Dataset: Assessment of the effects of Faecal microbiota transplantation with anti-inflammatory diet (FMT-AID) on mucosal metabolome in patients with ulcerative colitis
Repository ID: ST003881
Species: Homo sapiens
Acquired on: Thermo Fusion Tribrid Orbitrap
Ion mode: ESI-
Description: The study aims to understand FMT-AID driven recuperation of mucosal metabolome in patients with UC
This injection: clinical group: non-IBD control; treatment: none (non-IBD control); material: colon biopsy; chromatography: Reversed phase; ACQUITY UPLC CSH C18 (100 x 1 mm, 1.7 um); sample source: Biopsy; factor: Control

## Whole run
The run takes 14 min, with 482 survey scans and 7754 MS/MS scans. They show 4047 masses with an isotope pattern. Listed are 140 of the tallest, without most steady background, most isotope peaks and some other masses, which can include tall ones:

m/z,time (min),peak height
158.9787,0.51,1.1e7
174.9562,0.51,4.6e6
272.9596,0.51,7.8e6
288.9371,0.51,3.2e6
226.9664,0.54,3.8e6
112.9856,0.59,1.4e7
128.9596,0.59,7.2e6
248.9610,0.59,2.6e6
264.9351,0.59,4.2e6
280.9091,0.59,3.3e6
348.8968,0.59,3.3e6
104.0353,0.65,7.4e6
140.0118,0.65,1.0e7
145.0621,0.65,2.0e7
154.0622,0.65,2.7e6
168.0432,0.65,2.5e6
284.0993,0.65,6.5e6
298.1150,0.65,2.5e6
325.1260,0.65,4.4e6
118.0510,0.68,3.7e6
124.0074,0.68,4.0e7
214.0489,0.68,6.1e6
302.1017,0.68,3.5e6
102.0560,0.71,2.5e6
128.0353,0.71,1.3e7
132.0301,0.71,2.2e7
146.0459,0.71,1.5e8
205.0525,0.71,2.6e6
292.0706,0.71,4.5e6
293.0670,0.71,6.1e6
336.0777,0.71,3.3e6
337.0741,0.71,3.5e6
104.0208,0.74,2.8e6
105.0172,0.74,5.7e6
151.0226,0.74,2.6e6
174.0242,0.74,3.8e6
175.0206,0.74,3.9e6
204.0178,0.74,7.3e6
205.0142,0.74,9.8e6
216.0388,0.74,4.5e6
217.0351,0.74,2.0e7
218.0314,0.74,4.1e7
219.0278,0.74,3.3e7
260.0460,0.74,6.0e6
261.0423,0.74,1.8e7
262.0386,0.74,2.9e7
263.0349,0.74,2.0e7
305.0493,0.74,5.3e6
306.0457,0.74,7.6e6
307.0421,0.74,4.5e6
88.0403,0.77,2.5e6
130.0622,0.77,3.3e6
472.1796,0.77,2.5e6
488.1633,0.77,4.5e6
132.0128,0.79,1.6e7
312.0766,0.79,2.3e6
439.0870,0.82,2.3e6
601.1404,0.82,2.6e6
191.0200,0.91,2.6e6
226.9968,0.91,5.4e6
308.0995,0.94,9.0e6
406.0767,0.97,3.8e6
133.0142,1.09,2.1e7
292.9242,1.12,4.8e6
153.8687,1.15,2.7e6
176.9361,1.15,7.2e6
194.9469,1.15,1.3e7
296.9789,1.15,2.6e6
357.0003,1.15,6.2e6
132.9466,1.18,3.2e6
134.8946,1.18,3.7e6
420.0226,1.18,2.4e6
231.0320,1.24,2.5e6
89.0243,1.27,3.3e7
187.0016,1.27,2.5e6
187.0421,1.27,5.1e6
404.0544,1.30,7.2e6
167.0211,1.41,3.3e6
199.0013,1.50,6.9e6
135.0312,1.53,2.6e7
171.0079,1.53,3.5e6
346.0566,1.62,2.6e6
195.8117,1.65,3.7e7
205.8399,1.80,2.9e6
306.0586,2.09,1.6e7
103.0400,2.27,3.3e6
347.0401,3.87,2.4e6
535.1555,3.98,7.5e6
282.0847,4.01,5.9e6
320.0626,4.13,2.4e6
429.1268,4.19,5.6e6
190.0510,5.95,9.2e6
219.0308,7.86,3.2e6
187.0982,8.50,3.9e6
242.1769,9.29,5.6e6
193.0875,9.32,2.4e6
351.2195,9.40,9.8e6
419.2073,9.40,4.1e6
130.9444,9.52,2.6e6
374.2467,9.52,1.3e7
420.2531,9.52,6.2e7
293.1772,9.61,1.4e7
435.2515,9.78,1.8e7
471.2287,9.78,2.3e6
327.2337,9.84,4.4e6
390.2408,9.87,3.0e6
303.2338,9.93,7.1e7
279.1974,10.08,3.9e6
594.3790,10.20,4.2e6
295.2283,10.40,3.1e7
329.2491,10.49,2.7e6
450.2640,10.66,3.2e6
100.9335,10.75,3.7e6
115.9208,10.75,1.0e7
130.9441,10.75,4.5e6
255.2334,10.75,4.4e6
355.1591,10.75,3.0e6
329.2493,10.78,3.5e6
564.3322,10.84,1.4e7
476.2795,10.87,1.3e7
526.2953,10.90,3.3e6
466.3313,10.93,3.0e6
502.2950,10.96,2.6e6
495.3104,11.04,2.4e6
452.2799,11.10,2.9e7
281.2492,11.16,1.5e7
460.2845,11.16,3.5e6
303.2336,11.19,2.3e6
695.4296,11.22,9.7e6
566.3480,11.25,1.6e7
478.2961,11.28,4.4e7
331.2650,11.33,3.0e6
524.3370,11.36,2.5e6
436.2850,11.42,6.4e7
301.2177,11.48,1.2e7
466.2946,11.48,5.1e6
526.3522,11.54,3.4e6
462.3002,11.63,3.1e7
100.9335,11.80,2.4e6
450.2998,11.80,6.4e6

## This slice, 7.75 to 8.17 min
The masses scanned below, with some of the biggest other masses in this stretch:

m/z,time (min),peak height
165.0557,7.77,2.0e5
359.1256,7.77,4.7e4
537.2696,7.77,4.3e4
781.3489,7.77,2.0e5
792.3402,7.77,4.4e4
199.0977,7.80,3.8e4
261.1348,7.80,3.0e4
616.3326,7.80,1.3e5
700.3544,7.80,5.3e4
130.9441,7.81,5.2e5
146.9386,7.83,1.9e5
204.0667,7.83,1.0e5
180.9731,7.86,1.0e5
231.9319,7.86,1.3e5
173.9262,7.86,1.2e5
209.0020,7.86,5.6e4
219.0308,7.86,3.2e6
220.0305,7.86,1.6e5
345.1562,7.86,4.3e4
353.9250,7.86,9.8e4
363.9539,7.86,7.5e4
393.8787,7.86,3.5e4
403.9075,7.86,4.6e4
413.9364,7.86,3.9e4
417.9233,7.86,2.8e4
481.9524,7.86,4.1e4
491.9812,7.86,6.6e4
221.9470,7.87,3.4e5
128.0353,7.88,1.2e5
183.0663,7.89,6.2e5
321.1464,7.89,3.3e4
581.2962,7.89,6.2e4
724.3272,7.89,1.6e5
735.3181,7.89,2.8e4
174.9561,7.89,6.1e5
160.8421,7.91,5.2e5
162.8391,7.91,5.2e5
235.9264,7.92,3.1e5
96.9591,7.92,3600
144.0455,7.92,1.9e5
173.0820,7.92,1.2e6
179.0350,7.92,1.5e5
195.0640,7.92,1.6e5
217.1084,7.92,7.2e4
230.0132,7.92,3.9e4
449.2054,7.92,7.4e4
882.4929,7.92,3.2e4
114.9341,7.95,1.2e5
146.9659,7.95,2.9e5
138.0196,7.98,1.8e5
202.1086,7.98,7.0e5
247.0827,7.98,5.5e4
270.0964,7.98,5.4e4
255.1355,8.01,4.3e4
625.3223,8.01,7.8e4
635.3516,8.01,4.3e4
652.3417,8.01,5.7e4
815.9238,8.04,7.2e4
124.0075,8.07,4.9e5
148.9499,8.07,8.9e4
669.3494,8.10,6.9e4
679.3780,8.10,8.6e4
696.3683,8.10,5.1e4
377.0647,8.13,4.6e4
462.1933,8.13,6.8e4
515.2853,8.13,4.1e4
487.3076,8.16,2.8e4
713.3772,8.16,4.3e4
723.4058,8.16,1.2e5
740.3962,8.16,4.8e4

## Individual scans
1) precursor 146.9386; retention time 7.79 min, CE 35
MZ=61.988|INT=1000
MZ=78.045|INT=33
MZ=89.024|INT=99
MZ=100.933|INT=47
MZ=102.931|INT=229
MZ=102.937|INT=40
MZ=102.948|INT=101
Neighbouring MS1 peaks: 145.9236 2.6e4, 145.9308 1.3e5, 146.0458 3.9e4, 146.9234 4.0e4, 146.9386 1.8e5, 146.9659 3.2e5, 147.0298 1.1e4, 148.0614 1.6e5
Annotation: Unknown. The spectrum may be mixed.

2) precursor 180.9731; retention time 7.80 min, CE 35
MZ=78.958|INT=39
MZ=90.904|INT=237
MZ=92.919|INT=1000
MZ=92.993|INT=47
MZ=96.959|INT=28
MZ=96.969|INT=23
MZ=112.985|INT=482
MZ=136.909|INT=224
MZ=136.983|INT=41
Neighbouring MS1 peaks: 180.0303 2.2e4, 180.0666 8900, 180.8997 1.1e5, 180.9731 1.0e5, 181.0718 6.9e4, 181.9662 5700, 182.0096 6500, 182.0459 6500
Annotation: The ion is C3HF3NaO4-. This ion alone may not settle the call. Some main peaks are unassigned, so the spectrum may be mixed. The spectrum may be mixed.

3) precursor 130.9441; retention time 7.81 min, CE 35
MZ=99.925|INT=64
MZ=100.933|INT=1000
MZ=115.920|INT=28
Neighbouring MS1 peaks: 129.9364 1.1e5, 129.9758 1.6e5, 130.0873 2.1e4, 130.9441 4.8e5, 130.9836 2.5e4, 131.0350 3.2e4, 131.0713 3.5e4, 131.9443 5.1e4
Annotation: Reads as inorganic or metal-containing ion. (p = 0.80)

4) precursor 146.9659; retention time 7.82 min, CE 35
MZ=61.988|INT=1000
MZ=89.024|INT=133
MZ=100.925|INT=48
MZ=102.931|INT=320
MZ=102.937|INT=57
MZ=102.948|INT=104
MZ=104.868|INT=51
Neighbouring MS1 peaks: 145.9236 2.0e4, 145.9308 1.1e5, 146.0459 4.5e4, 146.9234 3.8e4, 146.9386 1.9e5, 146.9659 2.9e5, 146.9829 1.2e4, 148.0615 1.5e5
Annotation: Reads as inorganic or metal-containing ion. This scan alone may not settle the call. (p = 0.78)

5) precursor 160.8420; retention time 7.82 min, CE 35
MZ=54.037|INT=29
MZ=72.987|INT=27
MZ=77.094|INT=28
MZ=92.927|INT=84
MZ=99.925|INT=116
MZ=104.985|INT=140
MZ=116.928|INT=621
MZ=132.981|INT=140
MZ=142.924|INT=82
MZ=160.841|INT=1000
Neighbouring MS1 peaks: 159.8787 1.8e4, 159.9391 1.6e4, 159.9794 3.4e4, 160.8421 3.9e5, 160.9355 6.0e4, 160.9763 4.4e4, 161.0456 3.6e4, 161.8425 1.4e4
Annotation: Reads as inorganic or metal-containing ion. (p = 0.80)

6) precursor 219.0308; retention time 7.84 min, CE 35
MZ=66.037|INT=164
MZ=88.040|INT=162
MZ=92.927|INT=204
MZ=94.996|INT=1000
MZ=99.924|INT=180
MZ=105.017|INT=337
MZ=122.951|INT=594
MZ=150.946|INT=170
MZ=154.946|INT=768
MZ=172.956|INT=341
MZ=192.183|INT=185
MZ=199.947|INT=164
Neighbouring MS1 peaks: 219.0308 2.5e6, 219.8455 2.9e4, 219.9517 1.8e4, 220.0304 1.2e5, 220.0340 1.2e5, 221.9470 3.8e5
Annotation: Reads as inorganic or metal-containing ion. (p = 0.80)

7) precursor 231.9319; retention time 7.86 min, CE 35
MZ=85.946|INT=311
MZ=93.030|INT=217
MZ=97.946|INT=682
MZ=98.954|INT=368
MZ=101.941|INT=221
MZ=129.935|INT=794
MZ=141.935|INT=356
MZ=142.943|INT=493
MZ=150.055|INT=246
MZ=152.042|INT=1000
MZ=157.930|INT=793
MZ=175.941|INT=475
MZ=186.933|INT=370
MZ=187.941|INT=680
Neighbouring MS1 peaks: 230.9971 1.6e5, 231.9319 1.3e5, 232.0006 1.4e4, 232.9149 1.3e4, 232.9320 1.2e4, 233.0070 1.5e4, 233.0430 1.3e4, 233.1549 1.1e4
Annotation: Reads as inorganic or metal-containing ion. (p = 0.80)

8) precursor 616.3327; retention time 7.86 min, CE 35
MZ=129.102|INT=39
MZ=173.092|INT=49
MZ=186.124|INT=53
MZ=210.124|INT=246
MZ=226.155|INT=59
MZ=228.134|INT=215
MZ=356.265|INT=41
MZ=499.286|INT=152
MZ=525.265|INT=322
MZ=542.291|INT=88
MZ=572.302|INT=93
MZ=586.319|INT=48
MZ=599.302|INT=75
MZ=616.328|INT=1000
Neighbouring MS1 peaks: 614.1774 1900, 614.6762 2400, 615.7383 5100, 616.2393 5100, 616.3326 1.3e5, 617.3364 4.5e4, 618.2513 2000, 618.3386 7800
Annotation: C26H46N7O10-; most likely C26H47N7O10 as [M-H]-. No structure assigned. (p = 0.99). Likely class: Carboxylic acids and derivatives.
Annotated peaks: m/z 616.328 C26H46N7O10- (precursor); m/z 599.302 C26H43N6O10- loss of NH3; m/z 586.319 C25H44N7O9- loss of CH2O; m/z 572.302 C24H42N7O9- loss of C2H4O; m/z 542.291 C23H40N7O8- loss of C3H6O2; m/z 525.265 C23H37N6O8- loss of C3H9NO2; m/z 499.286 C22H39N6O7- loss of C4H7NO3; m/z 356.265 C17H34N5O3-; m/z 228.134 C10H18N3O3-; m/z 226.155 C11H20N3O2-; m/z 210.124 C10H16N3O2-; m/z 186.124 C8H16N3O2-; m/z 173.092 C7H13N2O3-; m/z 129.102 C6H13N2O-

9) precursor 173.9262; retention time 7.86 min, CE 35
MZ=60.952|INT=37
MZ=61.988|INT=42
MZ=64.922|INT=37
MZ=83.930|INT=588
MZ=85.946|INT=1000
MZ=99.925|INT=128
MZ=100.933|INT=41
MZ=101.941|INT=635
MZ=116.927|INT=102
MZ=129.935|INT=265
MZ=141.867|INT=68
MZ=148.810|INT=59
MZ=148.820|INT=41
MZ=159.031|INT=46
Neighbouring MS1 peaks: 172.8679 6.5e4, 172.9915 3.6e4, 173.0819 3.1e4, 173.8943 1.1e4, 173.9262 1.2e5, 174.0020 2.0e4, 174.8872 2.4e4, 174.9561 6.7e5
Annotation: Reads as inorganic or metal-containing ion. (p = 0.80)

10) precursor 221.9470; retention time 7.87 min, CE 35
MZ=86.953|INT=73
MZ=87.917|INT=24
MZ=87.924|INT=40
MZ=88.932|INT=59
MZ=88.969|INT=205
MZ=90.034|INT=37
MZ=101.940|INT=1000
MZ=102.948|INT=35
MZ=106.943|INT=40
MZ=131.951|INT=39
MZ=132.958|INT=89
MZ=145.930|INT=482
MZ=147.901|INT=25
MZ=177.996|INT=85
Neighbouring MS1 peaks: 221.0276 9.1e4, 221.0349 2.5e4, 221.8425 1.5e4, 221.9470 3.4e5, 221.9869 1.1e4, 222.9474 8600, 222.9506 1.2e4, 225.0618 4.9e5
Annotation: Reads as inorganic or metal-containing ion. (p = 0.80)

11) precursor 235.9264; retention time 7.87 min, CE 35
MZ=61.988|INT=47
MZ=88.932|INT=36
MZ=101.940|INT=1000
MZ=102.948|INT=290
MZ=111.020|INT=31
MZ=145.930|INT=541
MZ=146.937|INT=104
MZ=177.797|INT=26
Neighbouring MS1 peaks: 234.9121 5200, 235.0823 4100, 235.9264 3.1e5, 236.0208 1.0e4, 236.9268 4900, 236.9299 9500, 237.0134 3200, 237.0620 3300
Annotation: Reads as inorganic or metal-containing ion. (p = 0.80)

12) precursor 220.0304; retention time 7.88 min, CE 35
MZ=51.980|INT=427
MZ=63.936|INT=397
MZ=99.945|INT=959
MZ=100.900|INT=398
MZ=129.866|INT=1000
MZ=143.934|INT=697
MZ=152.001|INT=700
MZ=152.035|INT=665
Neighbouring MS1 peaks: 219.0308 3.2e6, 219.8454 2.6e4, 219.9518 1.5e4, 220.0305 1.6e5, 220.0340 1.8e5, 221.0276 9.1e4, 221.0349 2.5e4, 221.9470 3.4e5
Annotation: Reads as inorganic or metal-containing ion. (p = 0.65) The spectrum may be mixed.

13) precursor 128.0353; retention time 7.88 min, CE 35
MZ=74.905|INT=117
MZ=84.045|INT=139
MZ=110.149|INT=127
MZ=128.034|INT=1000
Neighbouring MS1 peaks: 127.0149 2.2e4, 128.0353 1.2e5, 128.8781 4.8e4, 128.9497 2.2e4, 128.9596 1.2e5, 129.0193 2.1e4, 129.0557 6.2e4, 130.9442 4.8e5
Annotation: The ion is C5H6NO3-.

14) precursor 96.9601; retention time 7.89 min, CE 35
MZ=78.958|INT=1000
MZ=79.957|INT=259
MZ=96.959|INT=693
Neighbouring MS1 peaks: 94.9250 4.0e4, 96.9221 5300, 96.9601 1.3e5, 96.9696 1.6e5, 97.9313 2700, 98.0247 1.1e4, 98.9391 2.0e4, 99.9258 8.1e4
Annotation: Reads as inorganic or metal-containing ion. (p = 0.65) The spectrum may be mixed.

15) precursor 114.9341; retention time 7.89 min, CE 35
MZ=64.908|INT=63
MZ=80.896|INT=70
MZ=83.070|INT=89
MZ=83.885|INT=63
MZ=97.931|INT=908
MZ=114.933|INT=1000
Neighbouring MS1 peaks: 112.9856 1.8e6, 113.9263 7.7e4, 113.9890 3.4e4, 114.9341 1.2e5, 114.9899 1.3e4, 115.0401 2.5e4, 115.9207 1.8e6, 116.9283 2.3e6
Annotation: Reads as inorganic or metal-containing ion. (p = 0.65)

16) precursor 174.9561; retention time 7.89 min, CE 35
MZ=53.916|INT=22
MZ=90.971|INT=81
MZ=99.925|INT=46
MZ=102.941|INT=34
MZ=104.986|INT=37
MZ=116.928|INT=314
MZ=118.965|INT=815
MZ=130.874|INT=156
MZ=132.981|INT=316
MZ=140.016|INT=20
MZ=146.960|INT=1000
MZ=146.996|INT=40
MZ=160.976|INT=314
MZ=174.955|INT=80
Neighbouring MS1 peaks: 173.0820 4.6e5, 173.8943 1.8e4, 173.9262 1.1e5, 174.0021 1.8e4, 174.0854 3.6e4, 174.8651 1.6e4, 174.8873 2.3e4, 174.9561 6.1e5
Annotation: Probably not a sample metabolite as such: calcium adduct ion, CaC3H3O6-. (p = 0.89)

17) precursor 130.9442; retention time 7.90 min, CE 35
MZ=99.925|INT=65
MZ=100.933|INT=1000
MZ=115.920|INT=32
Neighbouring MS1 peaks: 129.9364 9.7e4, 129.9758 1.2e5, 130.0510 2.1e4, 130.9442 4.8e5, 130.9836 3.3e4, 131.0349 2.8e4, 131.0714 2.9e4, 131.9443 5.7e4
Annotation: Reads as inorganic or metal-containing ion. (p = 0.80)

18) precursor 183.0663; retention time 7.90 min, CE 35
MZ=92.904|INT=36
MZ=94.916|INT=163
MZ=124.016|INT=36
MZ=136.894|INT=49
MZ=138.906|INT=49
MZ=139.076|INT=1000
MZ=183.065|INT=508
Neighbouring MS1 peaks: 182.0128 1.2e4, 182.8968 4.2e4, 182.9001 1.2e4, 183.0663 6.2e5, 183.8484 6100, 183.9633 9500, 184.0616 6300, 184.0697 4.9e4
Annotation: Ion formula probably C9H11O4-. (p = 0.50).
Candidates for C9H12O4 [M-H]-, with the chance of each: bicyclo[2.2.1]heptane-2,3-dicarboxylic acid, O=C(O)C1C2CCC(C2)C1C(=O)O (0.14); none of these (0.86)
Annotated peaks: m/z 183.065 C9H11O4- (precursor); m/z 139.076 C8H11O2- loss of CO2

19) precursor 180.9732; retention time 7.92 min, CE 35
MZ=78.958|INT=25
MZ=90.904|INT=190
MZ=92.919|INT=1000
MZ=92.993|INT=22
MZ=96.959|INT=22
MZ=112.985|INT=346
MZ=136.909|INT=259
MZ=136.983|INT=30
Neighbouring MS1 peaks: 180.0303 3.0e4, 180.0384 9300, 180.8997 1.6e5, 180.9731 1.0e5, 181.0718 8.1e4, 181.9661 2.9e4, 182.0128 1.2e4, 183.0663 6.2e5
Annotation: The ion is C3HF3NaO4-. This ion alone may not settle the call. Some main peaks are unassigned, so the spectrum may be mixed. The spectrum may be mixed.

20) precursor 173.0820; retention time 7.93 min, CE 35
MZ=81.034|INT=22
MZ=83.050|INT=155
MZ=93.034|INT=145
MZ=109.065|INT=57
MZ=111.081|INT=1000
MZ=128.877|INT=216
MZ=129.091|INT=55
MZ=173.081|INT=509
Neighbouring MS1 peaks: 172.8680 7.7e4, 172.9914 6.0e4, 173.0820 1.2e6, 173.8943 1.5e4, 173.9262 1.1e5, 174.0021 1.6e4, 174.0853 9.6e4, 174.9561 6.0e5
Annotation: [M-H]-, C8H14O4, O=C(O)CCCCCCC(=O)O, Suberic acid [level 2] Isomers are not excluded. (Lipids and lipid-like molecules > Fatty Acyls).
Annotated peaks: m/z 173.081 C8H13O4- (precursor); m/z 129.091 C7H13O2- loss of CO2; m/z 111.081 C7H11O- loss of CH2O3; m/z 109.065 C7H9O- loss of CH2O2 + H2O; m/z 83.050 C5H7O- loss of C3H6O3; m/z 81.034 C5H5O- loss of C3H8O3

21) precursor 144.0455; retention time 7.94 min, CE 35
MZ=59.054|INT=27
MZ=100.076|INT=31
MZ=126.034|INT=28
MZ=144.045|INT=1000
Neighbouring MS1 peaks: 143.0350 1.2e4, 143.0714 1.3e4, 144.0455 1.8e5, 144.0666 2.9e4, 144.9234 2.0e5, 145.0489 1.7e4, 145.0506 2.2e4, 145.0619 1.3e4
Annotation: C9H6NO-; most likely C9H7NO as [M-H]-. No structure assigned.

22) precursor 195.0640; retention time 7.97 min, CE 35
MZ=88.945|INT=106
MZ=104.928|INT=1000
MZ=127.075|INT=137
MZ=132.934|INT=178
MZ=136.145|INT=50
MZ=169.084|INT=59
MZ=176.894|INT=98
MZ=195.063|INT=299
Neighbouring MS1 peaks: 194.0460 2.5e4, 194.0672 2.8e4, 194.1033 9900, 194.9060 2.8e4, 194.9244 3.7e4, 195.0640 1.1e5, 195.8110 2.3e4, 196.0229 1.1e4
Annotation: Elutes with scan 20, and together they fit one molecule, C8H14O4, as [M-H]- there and [M+Na-2H]- here. That would make the ion C8H12NaO4-.

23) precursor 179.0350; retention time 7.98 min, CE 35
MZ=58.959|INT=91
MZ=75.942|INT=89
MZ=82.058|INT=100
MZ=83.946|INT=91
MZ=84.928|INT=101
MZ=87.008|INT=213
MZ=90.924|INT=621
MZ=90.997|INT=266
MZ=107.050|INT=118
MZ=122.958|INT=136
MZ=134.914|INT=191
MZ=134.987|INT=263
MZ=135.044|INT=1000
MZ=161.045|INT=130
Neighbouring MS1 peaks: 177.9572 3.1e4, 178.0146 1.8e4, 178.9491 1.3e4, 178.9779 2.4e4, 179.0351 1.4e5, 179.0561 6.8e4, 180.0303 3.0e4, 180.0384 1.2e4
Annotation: C9H7O4-; most likely C9H8O4 as [M-H]-. No structure assigned. Some main peaks are unassigned, so the spectrum may be mixed.

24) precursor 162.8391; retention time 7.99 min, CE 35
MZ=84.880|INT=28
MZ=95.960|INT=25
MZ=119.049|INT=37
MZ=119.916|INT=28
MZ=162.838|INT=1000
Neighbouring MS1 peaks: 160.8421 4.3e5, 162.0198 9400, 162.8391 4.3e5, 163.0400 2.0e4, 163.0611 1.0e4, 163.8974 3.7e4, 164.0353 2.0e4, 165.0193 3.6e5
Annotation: Reads as inorganic or metal-containing ion. (p = 0.65)

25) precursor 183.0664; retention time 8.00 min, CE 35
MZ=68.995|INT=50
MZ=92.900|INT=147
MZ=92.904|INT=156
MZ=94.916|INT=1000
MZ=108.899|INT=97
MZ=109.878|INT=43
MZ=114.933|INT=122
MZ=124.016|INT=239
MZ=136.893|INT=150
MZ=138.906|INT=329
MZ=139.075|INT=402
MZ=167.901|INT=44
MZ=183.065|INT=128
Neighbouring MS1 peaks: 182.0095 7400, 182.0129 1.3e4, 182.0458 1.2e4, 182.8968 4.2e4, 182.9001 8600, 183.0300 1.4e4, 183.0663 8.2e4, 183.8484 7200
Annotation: Ion formula probably C9H11O4-. Some main peaks are unassigned, so the spectrum may be mixed.

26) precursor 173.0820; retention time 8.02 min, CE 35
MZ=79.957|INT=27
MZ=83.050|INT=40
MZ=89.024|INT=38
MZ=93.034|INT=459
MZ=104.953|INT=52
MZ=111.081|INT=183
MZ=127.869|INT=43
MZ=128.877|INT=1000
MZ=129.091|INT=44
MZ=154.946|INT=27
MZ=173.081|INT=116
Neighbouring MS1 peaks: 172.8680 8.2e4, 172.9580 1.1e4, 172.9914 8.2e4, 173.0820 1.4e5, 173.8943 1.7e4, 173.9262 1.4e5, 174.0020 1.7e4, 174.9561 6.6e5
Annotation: Ion formula probably C8H13O4-. Some main peaks are unassigned, so the spectrum may be mixed. The spectrum may be mixed.

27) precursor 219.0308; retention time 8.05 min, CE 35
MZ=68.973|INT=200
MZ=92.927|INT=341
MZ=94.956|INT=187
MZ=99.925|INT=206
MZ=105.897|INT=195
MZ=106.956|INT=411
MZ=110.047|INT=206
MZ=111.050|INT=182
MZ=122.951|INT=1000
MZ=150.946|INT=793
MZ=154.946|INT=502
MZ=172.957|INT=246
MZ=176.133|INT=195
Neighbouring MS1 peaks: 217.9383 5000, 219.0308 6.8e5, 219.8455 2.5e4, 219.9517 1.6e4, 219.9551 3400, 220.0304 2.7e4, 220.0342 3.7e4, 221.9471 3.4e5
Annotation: Reads as inorganic or metal-containing ion. (p = 0.65)

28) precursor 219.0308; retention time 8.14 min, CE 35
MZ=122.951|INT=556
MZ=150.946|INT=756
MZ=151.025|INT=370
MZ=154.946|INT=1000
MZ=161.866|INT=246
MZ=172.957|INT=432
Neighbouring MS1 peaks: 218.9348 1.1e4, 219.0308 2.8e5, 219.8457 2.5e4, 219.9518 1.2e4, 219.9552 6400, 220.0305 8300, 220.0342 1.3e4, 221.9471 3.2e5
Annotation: Reads as inorganic or metal-containing ion. (p = 0.80)

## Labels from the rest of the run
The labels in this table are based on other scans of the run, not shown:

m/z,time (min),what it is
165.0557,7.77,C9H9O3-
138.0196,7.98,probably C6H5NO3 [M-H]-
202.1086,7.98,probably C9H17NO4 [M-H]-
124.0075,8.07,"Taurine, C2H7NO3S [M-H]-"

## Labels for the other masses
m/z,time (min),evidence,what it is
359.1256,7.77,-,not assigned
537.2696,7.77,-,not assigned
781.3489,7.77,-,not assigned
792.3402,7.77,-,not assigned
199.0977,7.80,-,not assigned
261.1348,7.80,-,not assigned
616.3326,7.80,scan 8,probably C26H47N7O10 [M-H]-
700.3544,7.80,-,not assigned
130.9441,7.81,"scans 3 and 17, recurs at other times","probably an inorganic or metal-containing ion (perhaps background, or a peak's tail)"
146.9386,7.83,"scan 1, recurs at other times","not assigned (perhaps background, or a peak's tail)"
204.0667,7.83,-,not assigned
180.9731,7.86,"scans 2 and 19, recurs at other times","probably C3HF3NaO4- (the spectrum may be mixed) (perhaps background, or a peak's tail)"
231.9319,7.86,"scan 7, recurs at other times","probably an inorganic or metal-containing ion (perhaps background, or a peak's tail)"
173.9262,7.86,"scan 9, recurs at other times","probably an inorganic or metal-containing ion (perhaps background, or a peak's tail)"
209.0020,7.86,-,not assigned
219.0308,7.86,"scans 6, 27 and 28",probably an inorganic or metal-containing ion
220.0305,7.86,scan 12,probably an inorganic or metal-containing ion
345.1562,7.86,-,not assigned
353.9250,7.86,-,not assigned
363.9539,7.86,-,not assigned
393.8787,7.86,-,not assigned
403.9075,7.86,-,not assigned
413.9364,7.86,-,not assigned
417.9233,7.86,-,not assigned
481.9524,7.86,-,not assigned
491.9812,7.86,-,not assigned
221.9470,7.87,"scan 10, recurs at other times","probably an inorganic or metal-containing ion (perhaps background, or a peak's tail)"
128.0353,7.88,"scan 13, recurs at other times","probably C5H6NO3- (perhaps background, or a peak's tail)"
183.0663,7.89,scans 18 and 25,tentatively C9H11O4-
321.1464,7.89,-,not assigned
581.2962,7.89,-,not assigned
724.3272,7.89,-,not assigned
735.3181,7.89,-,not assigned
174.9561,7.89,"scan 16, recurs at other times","probably a calcium adduct ion (perhaps background, or a peak's tail)"
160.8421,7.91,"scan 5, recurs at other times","probably an inorganic or metal-containing ion (perhaps background, or a peak's tail)"
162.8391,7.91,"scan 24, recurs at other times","probably an inorganic or metal-containing ion (perhaps background, or a peak's tail)"
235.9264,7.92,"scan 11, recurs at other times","probably an inorganic or metal-containing ion (perhaps background, or a peak's tail)"
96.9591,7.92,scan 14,probably an inorganic or metal-containing ion
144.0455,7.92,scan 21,probably C9H7NO [M-H]-
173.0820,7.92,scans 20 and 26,"putatively Suberic acid, C8H14O4 [M-H]-"
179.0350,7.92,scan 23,probably C9H8O4 [M-H]- (the spectrum may be mixed)
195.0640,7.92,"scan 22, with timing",probably [M+Na-2H]- of the molecule that gives 173.0820 (putatively Suberic acid)
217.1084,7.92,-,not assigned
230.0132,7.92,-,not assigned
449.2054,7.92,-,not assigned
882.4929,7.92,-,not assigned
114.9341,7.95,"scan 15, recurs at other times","probably an inorganic or metal-containing ion (perhaps background, or a peak's tail)"
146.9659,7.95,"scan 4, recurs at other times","probably an inorganic or metal-containing ion (perhaps background, or a peak's tail)"
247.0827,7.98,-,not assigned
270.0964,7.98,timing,probably [M-H+HCOONa]- of the molecule that gives 202.1086 (C9H17NO4)
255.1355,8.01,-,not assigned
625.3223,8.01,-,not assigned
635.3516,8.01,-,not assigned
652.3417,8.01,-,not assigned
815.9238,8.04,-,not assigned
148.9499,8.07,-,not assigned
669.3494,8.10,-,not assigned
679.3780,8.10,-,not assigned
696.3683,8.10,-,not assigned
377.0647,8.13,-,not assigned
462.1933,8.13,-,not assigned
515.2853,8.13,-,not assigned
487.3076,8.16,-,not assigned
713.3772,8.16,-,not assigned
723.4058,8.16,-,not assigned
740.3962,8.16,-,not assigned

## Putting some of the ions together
- At 7.92 min, 2 masses probably come from one molecule, putatively Suberic acid (C8H14O4): 173.0820 [M-H]- and 195.0640 [M+Na-2H]-.
- At 7.98 min, 2 masses probably come from one molecule, C9H17NO4: 202.1086 [M-H]- and 270.0964 [M-H+HCOONa]-.